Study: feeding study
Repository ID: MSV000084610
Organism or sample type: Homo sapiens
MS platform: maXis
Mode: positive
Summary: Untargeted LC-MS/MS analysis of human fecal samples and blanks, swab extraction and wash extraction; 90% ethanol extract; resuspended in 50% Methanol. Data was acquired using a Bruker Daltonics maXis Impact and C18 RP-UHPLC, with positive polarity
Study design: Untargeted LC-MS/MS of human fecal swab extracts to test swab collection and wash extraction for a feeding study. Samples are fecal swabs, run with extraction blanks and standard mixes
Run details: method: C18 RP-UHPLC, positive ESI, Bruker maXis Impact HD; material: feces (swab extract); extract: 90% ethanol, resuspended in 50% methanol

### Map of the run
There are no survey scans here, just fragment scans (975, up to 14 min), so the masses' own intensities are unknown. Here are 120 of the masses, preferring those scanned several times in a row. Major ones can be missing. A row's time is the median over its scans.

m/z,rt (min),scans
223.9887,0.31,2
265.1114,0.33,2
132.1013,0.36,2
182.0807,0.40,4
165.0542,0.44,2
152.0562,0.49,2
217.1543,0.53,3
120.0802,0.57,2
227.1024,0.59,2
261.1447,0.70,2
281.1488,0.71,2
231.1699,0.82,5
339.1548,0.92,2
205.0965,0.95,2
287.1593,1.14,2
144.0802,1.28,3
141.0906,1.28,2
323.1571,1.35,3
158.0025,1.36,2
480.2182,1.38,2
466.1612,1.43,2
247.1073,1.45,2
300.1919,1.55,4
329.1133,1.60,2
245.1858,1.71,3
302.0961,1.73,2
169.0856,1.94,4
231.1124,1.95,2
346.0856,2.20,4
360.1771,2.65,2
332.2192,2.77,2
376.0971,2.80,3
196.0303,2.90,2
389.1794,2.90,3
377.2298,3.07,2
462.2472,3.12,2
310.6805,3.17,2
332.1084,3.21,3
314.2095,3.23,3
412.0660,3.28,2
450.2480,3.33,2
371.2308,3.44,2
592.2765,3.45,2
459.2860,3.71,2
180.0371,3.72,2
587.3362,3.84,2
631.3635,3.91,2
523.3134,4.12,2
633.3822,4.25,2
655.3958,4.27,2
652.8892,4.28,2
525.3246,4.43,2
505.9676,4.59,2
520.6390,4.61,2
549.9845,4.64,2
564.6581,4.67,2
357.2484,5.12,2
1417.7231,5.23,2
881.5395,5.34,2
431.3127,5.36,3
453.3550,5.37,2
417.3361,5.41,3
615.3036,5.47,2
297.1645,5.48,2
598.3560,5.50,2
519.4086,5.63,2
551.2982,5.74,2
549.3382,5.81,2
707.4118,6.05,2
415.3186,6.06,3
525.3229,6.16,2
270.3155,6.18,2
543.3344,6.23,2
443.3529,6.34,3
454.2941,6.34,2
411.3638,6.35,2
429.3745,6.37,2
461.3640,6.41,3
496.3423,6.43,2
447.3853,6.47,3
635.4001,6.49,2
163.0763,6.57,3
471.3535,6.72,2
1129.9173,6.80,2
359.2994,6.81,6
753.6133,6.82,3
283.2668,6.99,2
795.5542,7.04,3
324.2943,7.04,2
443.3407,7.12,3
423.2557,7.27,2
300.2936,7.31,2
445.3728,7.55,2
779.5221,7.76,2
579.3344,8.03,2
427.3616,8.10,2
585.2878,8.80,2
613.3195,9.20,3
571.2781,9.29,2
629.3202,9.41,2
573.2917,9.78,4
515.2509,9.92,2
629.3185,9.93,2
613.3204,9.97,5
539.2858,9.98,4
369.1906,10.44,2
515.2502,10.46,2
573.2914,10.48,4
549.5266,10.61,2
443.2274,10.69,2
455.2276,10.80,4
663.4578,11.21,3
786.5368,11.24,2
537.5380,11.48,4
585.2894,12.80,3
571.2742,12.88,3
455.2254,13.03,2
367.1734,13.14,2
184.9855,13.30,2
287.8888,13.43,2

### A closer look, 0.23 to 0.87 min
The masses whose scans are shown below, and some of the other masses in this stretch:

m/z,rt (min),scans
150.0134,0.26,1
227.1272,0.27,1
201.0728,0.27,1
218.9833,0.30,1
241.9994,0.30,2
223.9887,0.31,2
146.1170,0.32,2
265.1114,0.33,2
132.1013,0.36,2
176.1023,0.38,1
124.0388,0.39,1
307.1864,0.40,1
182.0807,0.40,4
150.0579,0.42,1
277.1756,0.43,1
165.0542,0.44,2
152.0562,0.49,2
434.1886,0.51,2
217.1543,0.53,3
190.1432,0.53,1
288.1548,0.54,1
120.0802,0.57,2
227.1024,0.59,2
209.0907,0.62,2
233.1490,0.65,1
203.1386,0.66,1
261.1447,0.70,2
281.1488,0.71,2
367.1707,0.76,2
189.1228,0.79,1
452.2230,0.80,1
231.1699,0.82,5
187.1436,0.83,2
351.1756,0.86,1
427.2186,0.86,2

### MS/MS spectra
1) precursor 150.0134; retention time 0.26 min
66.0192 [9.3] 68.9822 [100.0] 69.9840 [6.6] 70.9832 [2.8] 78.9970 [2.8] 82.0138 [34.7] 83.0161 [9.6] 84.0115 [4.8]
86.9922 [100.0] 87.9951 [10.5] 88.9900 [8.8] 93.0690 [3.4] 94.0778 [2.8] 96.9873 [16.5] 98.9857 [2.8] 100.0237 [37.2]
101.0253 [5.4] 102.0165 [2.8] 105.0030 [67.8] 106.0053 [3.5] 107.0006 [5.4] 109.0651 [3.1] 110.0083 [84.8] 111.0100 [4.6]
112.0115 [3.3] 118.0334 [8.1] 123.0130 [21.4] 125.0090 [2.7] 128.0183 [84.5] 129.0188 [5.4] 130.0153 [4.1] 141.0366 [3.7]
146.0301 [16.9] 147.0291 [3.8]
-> Probably not a sample metabolite as such: magnesium adduct ion, MgC4H7O3Na+. Confidence 0.57.

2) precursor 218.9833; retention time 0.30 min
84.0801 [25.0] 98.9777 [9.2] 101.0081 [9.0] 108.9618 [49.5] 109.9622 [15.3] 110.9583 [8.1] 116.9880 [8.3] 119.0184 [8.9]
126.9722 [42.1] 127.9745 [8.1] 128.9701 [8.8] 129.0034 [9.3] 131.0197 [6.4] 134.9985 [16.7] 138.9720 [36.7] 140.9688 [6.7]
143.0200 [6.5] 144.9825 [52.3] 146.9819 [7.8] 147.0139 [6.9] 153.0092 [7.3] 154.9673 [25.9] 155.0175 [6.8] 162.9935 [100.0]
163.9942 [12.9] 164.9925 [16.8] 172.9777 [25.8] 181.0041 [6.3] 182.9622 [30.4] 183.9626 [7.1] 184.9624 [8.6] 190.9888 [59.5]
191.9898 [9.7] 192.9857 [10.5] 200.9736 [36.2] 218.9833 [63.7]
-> Reads as inorganic or metal-containing ion. Confidence 0.80.

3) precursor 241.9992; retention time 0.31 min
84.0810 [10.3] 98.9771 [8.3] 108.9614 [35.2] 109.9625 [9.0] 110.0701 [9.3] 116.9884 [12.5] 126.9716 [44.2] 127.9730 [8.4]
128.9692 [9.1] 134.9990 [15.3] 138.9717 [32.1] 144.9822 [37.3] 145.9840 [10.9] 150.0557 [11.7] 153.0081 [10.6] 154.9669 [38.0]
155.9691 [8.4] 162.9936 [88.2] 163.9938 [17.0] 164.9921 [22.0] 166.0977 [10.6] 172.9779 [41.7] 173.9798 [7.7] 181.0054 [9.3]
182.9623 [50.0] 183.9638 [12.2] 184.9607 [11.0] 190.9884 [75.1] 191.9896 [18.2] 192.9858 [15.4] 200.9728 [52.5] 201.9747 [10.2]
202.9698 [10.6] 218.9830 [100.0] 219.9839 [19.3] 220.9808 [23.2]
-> Reads as inorganic or metal-containing ion. Confidence 0.80.

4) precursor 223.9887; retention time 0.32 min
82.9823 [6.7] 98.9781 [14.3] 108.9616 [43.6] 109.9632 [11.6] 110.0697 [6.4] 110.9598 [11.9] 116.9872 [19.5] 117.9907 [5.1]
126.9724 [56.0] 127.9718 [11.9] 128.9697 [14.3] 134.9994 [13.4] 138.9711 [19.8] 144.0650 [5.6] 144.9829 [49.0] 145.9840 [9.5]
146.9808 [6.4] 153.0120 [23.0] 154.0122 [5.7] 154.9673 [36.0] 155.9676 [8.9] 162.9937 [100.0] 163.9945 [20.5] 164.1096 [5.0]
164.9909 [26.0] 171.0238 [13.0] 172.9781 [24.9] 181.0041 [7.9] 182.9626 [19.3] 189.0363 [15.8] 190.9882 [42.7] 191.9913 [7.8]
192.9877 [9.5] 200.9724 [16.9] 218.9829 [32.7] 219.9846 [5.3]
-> Reads as inorganic or metal-containing ion. Confidence 0.80.

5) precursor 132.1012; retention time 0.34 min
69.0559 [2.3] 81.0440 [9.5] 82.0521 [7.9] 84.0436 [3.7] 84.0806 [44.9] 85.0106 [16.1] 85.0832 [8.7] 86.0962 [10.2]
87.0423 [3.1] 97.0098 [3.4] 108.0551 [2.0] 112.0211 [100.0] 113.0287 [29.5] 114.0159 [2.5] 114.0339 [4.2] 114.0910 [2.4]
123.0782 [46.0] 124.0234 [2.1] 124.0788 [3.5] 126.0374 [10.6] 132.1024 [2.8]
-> C6H14NO2+; most likely C6H13NO2 as [M+H]+. No structure assigned. Some main peaks are unassigned, so the spectrum may be mixed.

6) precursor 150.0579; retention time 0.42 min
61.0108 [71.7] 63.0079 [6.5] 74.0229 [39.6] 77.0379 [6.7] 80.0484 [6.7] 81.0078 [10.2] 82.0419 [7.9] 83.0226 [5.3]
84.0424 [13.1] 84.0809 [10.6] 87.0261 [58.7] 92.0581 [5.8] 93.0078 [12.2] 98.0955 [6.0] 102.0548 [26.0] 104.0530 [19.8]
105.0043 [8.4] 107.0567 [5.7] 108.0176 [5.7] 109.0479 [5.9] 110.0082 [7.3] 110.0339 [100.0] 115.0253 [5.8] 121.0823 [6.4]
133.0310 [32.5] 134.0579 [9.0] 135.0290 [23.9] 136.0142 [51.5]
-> Ion formula C5H12NO2S+; adduct and structure open. Confidence 1.00.
Peaks: m/z 133.0310 C5H9O2S+ (NH3 lost) | m/z 104.0530 C4H10NS+ (CH2O2 lost) | m/z 102.0548 C4H8NO2+ (CH4S lost) | m/z 87.0261 C4H7S+ (CH5NO2 lost) | m/z 84.0809 C5H10N+ (H2O2S lost) | m/z 84.0424 C4H6NO+ | m/z 80.0484 C5H6N+ | m/z 74.0229 C2H4NO2+ (C3H8S lost) | m/z 61.0108 C2H5S+ (C3H7NO2 lost)

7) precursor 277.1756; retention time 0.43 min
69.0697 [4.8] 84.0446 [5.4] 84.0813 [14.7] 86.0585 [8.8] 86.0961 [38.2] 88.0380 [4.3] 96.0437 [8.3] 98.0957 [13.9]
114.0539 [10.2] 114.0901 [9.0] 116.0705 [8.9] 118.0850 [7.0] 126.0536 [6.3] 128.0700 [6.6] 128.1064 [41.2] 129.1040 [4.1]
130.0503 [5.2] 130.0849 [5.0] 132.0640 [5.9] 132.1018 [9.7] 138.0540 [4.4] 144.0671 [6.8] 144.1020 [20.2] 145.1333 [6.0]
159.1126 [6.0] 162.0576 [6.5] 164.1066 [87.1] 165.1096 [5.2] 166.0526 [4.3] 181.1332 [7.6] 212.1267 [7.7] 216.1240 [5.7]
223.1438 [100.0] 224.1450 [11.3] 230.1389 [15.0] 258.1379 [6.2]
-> C12H25N2O5+; most likely C12H24N2O5 as [M+H]+. No structure assigned. Confidence 0.86.
Candidates for C12H24N2O5 [M+H]+, with the chance of each: CC(=O)NCCCCCNCC(=O)C(O)C(O)CO (in silico) (14%) | CC(=O)NCCCCCNCC1(O)OCC(O)C1O (in silico) (4%) | CC(=O)NCCCCCNCC1OC(O)C(O)C1O (in silico) (3%) | other (79%)
Peaks: m/z 230.1389 C11H20NO4+ (CH5NO lost) | m/z 223.1438 C12H19N2O2+ (3 H2O lost) | m/z 216.1240 C10H18NO4+ (C2H7NO lost) | m/z 212.1267 C11H18NO3+ | m/z 181.1332 C10H17N2O+ | m/z 164.1066 C10H14NO+ | m/z 159.1126 C7H15N2O2+ | m/z 145.1333 C7H17N2O+ | m/z 144.1020 C7H14NO2+ | m/z 138.0540 C7H8NO2+ | m/z 132.1018 C6H14NO2+ | m/z 132.0640 C5H10NO3+ | m/z 130.0849 C6H12NO2+ | m/z 130.0503 C5H8NO3+ | m/z 128.1064 C7H14NO+ | m/z 128.0700 C6H10NO2+ | m/z 126.0536 C6H8NO2+ | m/z 118.0850 C5H12NO2+ | m/z 116.0705 C5H10NO2+ | m/z 114.0901 C6H12NO+ | m/z 114.0539 C5H8NO2+ | m/z 98.0957 C6H12N+ | m/z 96.0437 C5H6NO+ | m/z 88.0380 C3H6NO2+ | m/z 86.0961 C5H12N+ | m/z 86.0585 C4H8NO+ | m/z 84.0813 C5H10N+ | m/z 84.0446 C4H6NO+ | m/z 69.0697 C5H9+

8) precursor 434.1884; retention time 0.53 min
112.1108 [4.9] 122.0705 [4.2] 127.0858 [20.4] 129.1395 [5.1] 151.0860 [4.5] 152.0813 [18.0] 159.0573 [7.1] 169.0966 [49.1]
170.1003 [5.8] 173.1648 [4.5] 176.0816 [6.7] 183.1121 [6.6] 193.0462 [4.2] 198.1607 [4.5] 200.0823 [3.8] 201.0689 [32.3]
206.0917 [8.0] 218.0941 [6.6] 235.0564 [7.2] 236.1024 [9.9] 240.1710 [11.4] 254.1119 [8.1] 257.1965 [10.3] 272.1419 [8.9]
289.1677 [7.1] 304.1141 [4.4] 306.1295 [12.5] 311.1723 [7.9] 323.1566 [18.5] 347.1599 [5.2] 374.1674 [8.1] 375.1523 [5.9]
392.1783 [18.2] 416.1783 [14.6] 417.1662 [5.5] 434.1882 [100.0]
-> C17H32N5O4S2+; most likely C17H31N5O4S2 as [M+H]+. No structure assigned. A better scan would help confirm this. Confidence 0.81.
Peaks: m/z 434.1882 precursor | m/z 416.1783 C17H30N5O3S2+ (H2O lost) | m/z 392.1783 C15H30N5O3S2+ (C2H2O lost) | m/z 375.1523 C15H27N4O3S2+ (C2H5NO lost) | m/z 374.1674 C15H28N5O2S2+ (C2H4O2 lost) | m/z 323.1566 C12H27N4O2S2+ | m/z 304.1141 C12H22N3O2S2+ | m/z 272.1419 C12H22N3O2S+ | m/z 257.1965 C12H25N4O2+ | m/z 240.1710 C12H22N3O2+ | m/z 236.1024 C11H14N3O3+ | m/z 206.0917 C10H12N3O2+ | m/z 193.0462 C6H13N2OS2+ | m/z 183.1121 C9H15N2O2+ | m/z 176.0816 C9H10N3O+ | m/z 173.1648 C9H21N2O+ | m/z 169.0966 C8H13N2O2+ | m/z 159.0573 C6H11N2OS+ | m/z 152.0813 C7H10N3O+ | m/z 151.0860 C8H11N2O+ | m/z 129.1395 C7H17N2+ | m/z 127.0858 C6H11N2O+ | m/z 122.0705 C6H8N3+ | m/z 112.1108 C7H14N+

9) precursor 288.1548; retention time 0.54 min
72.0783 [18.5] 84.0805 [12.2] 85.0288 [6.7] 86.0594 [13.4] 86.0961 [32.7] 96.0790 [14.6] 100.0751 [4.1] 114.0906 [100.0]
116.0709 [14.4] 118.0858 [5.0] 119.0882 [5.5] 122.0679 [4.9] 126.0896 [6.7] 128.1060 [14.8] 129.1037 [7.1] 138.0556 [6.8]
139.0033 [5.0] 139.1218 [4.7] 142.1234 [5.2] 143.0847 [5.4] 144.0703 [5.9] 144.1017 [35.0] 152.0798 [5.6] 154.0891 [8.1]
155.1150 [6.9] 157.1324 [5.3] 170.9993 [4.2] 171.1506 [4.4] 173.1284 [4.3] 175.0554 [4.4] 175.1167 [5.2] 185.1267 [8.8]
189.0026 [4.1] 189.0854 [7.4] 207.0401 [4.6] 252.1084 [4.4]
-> Ion formula probably C12H22N3O5+. Confidence 0.54.
Candidates for C12H21N3O5 [M+H]+, with the chance of each: 2-(6-acetamidohexanoylamino)-4-amino-4-oxobutanoic acid, CC(=O)NCCCCCC(=O)NC(CC(N)=O)C(=O)O (11%) | 3-(6-acetamidohexanoylamino)-4-amino-4-oxobutanoic acid, CC(=O)NCCCCCC(=O)NC(CC(=O)O)C(N)=O (7%) | other (82%)
Peaks: m/z 189.0854 C7H13N2O4+ (C5H9NO lost) | m/z 185.1267 C9H17N2O2+ | m/z 173.1284 C8H17N2O2+ | m/z 157.1324 C8H17N2O+ | m/z 152.0798 C7H10N3O+ | m/z 144.1017 C7H14NO2+ | m/z 143.0847 C11H11+ | m/z 142.1234 C8H16NO+ | m/z 139.1218 C8H15N2+ | m/z 138.0556 C7H8NO2+ | m/z 128.1060 C7H14NO+ | m/z 126.0896 C7H12NO+ | m/z 118.0858 C5H12NO2+ | m/z 116.0709 C5H10NO2+ | m/z 114.0906 C6H12NO+ | m/z 100.0751 C5H10NO+ | m/z 96.0790 C6H10N+ | m/z 86.0961 C5H12N+ | m/z 86.0594 C4H8NO+ | m/z 85.0288 C4H5O2+ | m/z 84.0805 C5H10N+

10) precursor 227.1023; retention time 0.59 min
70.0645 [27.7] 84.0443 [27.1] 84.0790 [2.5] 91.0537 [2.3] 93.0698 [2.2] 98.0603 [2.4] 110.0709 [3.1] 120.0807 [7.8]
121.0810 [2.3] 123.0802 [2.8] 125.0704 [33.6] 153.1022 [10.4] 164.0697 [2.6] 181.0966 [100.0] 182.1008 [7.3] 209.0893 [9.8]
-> [M+H]+ of C10H14N2O4; a weak lead is Cyclo(Pro-Glu), O=C(O)CCC1NC(=O)C2CCCN2C1=O or something close to it. Confidence 0.52.
Peaks: m/z 209.0893 C10H13N2O3+ (H2O lost) | m/z 181.0966 C9H13N2O2+ (CH2O2 lost) | m/z 153.1022 C8H13N2O+ (C2H2O3 lost) | m/z 125.0704 C6H9N2O+ | m/z 120.0807 C8H10N+ | m/z 84.0443 C4H6NO+ | m/z 70.0645 C4H8N+

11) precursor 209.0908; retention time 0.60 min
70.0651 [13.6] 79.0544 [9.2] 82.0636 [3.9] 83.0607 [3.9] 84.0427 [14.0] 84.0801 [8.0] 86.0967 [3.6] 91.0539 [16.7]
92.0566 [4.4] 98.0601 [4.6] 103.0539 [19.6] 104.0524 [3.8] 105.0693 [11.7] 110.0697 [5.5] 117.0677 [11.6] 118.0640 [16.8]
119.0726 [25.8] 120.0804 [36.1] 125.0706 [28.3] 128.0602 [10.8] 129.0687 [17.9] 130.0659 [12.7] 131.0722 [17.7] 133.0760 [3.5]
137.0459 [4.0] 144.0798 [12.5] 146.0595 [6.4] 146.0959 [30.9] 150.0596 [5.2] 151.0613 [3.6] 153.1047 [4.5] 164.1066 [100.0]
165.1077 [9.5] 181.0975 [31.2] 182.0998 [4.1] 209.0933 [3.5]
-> Elutes with scan 10, and together they fit one molecule, C10H14N2O4, as [M+H]+ there and [M+H-H2O]+ here. So this ion is probably C10H13N2O3+.
Peaks: m/z 209.0933 precursor | m/z 181.0975 C9H13N2O2+ (CO lost) | m/z 146.0595 C9H8NO+ (CH5NO2 lost) | m/z 130.0659 C9H8N+ (CH5NO3 lost) | m/z 125.0706 C6H9N2O+ (C4H4O2 lost) | m/z 120.0804 C8H10N+ (C2H3NO3 lost) | m/z 118.0640 C8H8N+ (C2H5NO3 lost) | m/z 117.0677 C9H9+ (CH4N2O3 lost) | m/z 105.0693 C8H9+ | m/z 103.0539 C8H7+ | m/z 98.0601 C5H8NO+ | m/z 91.0539 C7H7+ | m/z 84.0801 C5H10N+ | m/z 84.0427 C4H6NO+ | m/z 79.0544 C6H7+ | m/z 70.0651 C4H8N+

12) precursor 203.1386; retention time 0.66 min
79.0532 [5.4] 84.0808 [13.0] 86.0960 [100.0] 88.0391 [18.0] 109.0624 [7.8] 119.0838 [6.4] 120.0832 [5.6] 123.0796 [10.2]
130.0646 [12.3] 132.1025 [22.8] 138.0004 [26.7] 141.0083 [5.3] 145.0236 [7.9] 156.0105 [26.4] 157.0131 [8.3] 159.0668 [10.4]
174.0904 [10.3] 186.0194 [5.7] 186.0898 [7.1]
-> C9H19N2O3+; most likely C9H18N2O3 as [M+H]+. No structure assigned. Confidence 0.76. Class: Carboxylic acids and derivatives.
Candidates for C9H18N2O3 [M+H]+, with the chance of each: Ala-Ile, CCC(C)C(NC(=O)C(C)N)C(=O)O (9%) | Leu-ala, CC(C)CC(N)C(=O)NC(C)C(=O)O (8%) | Ala-Leu, CC(C)CC(NC(=O)C(C)N)C(=O)O (4%) | other (79%)
Peaks: m/z 132.1025 C6H14NO2+ (C3H5NO lost) | m/z 123.0796 C8H11O+ | m/z 88.0391 C3H6NO2+ | m/z 86.0960 C5H12N+ | m/z 84.0808 C5H10N+ | m/z 79.0532 C6H7+

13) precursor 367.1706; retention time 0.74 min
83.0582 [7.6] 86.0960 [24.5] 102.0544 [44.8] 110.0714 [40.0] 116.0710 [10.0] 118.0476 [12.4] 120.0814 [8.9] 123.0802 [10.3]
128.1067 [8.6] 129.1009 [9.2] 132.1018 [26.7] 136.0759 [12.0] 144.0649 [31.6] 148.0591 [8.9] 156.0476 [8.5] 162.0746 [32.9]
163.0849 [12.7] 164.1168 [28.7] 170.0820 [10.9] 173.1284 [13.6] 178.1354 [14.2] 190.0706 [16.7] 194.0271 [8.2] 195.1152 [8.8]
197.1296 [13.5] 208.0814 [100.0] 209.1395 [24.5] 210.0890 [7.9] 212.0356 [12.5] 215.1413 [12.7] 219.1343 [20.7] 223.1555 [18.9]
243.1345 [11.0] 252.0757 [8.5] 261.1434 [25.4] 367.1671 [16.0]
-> Ion formula probably C14H27N2O9+. Confidence 0.65.
Peaks: m/z 367.1671 precursor | m/z 261.1434 C11H21N2O5+ | m/z 243.1345 C11H19N2O4+ | m/z 219.1343 C9H19N2O4+ | m/z 209.1395 C9H21O5+ | m/z 208.0814 C7H14NO6+ | m/z 197.1296 C10H17N2O2+ | m/z 194.0271 C5H8NO7+ | m/z 190.0706 C7H12NO5+ | m/z 173.1284 C8H17N2O2+ | m/z 170.0820 C8H12NO3+ | m/z 163.0849 C9H11N2O+ | m/z 162.0746 C6H12NO4+ | m/z 148.0591 C5H10NO4+ | m/z 144.0649 C6H10NO3+ | m/z 136.0759 C8H10NO+ | m/z 132.1018 C6H14NO2+ | m/z 129.1009 C6H13N2O+ | m/z 128.1067 C7H14NO+ | m/z 123.0802 C8H11O+ | m/z 120.0814 C8H10N+ | m/z 118.0476 C4H8NO3+ | m/z 116.0710 C5H10NO2+ | m/z 102.0544 C4H8NO2+ | m/z 86.0960 C5H12N+ | m/z 83.0582 C4H7N2+

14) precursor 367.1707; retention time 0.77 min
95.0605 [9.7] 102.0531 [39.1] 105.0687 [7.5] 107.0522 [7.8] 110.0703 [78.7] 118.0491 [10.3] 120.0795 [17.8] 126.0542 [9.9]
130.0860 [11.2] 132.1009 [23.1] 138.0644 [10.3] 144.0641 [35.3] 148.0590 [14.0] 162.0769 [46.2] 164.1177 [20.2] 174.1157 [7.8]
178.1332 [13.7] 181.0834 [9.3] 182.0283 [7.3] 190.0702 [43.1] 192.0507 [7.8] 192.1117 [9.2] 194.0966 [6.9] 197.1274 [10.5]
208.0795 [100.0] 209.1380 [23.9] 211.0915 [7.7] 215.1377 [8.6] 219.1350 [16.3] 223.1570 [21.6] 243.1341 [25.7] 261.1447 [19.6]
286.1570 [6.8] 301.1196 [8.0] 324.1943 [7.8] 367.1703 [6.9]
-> Ion formula probably C14H27N2O9+. Confidence 0.65.
Peaks: m/z 367.1703 precursor | m/z 301.1196 C9H21N2O9+ (C5H6 lost) | m/z 261.1447 C11H21N2O5+ | m/z 243.1341 C11H19N2O4+ | m/z 219.1350 C9H19N2O4+ | m/z 215.1377 C10H19N2O3+ | m/z 211.0915 C6H15N2O6+ | m/z 209.1380 C9H21O5+ | m/z 208.0795 C7H14NO6+ | m/z 197.1274 C10H17N2O2+ | m/z 192.0507 C6H10NO6+ | m/z 190.0702 C7H12NO5+ | m/z 182.0283 C4H8NO7+ | m/z 181.0834 C10H13O3+ | m/z 162.0769 C6H12NO4+ | m/z 148.0590 C5H10NO4+ | m/z 144.0641 C6H10NO3+ | m/z 132.1009 C6H14NO2+ | m/z 130.0860 C6H12NO2+ | m/z 126.0542 C6H8NO2+ | m/z 120.0795 C8H10N+ | m/z 118.0491 C4H8NO3+ | m/z 105.0687 C8H9+ | m/z 102.0531 C4H8NO2+ | m/z 95.0605 C5H7N2+

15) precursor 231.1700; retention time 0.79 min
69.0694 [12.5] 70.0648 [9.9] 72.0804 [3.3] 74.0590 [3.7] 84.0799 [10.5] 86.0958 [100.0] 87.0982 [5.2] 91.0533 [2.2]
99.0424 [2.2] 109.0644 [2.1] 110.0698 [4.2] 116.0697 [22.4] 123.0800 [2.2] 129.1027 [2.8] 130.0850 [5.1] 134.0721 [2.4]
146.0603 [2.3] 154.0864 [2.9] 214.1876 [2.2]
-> [M+H]+ of C11H22N2O3; a weak lead is H-Ile-Val-OH, CCC(C)C(N)C(=O)NC(C(=O)O)C(C)C or something close to it. Confidence 0.57.
Candidates for C11H22N2O3 [M+H]+, with the chance of each: H-Ile-Val-OH, CCC(C)C(N)C(=O)NC(C(=O)O)C(C)C (11%) | Leucylvaline, CC(C)CC(N)C(=O)NC(C(=O)O)C(C)C (9%) | other (80%)
Peaks: m/z 130.0850 C6H12NO2+ | m/z 116.0697 C5H10NO2+ | m/z 86.0958 C5H12N+ | m/z 84.0799 C5H10N+ | m/z 70.0648 C4H8N+ | m/z 69.0694 C5H9+

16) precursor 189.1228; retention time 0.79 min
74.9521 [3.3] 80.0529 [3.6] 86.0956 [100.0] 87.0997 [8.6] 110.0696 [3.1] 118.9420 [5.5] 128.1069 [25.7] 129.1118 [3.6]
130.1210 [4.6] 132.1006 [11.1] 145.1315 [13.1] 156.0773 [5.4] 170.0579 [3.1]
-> [M+H]+ of C8H16N2O3; a weak lead is Gly-Leu, CC(C)CC(NC(=O)CN)C(=O)O or something close to it. Confidence 0.52.
Candidates for C8H16N2O3 [M+H]+, with the chance of each: Gly-Leu, CC(C)CC(NC(=O)CN)C(=O)O (46%) | Gly-Ile, CCC(C)C(NC(=O)CN)C(=O)O (3%) | other (51%)
Peaks: m/z 145.1315 C7H17N2O+ (CO2 lost) | m/z 132.1006 C6H14NO2+ (C2H3NO lost) | m/z 130.1210 C7H16NO+ (CHNO2 lost) | m/z 128.1069 C7H14NO+ (CH3NO2 lost) | m/z 86.0956 C5H12N+

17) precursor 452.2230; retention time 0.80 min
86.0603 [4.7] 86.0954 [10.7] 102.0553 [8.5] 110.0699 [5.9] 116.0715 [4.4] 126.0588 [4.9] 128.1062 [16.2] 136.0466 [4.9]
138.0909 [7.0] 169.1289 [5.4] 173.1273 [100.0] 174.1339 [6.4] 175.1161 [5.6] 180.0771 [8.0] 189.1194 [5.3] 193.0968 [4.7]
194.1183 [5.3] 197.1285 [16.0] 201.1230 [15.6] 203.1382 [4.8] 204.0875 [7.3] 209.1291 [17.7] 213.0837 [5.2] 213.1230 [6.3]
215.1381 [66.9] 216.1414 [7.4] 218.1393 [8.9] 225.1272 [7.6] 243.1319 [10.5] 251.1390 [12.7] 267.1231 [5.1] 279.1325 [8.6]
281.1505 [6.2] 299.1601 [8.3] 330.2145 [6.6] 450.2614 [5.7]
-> By mass alone: 102.0553 C4H8NO2+, 86.0954 C5H12N+.

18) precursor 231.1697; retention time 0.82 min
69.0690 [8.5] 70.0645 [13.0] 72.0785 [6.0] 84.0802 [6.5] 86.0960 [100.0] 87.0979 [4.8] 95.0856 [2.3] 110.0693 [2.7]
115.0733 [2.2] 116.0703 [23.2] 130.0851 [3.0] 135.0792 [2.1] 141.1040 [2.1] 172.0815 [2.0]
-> [M+H]+ of C11H22N2O3; a weak lead is H-Ile-Val-OH, CCC(C)C(N)C(=O)NC(C(=O)O)C(C)C or something close to it. Confidence 0.58.
Candidates for C11H22N2O3 [M+H]+, with the chance of each: H-Ile-Val-OH, CCC(C)C(N)C(=O)NC(C(=O)O)C(C)C (11%) | Leucylvaline, CC(C)CC(N)C(=O)NC(C(=O)O)C(C)C (9%) | other (80%)
Peaks: m/z 116.0703 C5H10NO2+ | m/z 86.0960 C5H12N+ | m/z 84.0802 C5H10N+ | m/z 70.0645 C4H8N+ | m/z 69.0690 C5H9+

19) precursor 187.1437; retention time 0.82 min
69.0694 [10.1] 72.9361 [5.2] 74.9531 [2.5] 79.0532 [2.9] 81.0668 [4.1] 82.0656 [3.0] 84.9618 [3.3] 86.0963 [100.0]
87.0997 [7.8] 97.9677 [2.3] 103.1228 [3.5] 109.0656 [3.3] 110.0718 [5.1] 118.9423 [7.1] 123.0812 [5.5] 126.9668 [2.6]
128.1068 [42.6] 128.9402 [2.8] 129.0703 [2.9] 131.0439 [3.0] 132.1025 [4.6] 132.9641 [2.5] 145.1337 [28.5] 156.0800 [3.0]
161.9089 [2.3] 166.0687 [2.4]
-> [M+H]+ of C9H18N2O2; best candidate, uncertain: N-(5-acetamidopentyl)acetamide, CC(=O)NCCCCCNC(C)=O. Confidence 0.50.
Candidates for C9H18N2O2 [M+H]+, with the chance of each: N-(5-acetamidopentyl)acetamide, CC(=O)NCCCCCNC(C)=O (50%) | other (50%)
Peaks: m/z 145.1337 C7H17N2O+ (C2H2O lost) | m/z 132.1025 C6H14NO2+ (C3H5N lost) | m/z 128.1068 C7H14NO+ (C2H5NO lost) | m/z 123.0812 C8H11O+ | m/z 86.0963 C5H12N+ | m/z 69.0694 C5H9+

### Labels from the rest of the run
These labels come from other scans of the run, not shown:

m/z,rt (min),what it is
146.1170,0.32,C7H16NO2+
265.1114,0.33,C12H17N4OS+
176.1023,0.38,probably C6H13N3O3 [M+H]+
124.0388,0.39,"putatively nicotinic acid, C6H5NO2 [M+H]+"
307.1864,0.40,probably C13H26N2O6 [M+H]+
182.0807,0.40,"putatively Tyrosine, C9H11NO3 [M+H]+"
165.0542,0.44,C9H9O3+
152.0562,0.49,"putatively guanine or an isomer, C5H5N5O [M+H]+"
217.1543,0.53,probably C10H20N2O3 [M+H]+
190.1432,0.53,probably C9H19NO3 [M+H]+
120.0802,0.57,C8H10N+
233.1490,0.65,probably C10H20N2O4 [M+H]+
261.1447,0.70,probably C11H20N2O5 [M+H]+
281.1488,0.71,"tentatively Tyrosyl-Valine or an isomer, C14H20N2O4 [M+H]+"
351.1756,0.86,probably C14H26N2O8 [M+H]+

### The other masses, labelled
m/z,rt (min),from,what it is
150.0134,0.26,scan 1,probably a magnesium adduct ion
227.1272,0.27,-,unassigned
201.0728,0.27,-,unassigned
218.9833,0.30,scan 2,probably an inorganic or metal-containing ion
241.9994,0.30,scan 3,probably an inorganic or metal-containing ion
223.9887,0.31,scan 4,probably an inorganic or metal-containing ion
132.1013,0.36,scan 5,probably C6H13NO2 [M+H]+ (the spectrum may be mixed)
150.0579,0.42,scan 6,C5H12NO2S+
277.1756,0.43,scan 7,probably C12H24N2O5 [M+H]+
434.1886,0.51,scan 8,probably C17H31N5O4S2 [M+H]+
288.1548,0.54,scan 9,tentatively C12H22N3O5+
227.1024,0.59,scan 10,"tentatively Cyclo(Pro-Glu) or an isomer, C10H14N2O4 [M+H]+"
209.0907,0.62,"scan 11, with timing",probably [M+H-H2O]+ of the molecule that gives 227.1024 (tentatively Cyclo(Pro-Glu) or an isomer)
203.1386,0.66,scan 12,probably C9H18N2O3 [M+H]+
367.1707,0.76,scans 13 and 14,tentatively C14H27N2O9+
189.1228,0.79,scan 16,"tentatively Gly-Leu or an isomer, C8H16N2O3 [M+H]+"
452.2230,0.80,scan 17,unassigned
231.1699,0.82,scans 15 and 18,"tentatively H-Ile-Val-OH or an isomer, C11H22N2O3 [M+H]+"
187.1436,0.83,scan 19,"tentatively N-(5-acetamidopentyl)acetamide, C9H18N2O2 [M+H]+"
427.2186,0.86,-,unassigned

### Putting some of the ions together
- At 0.59 min, 2 masses probably come from one molecule, tentatively Cyclo(Pro-Glu) or an isomer (C10H14N2O4): 227.1024 [M+H]+ and 209.0907 [M+H-H2O]+.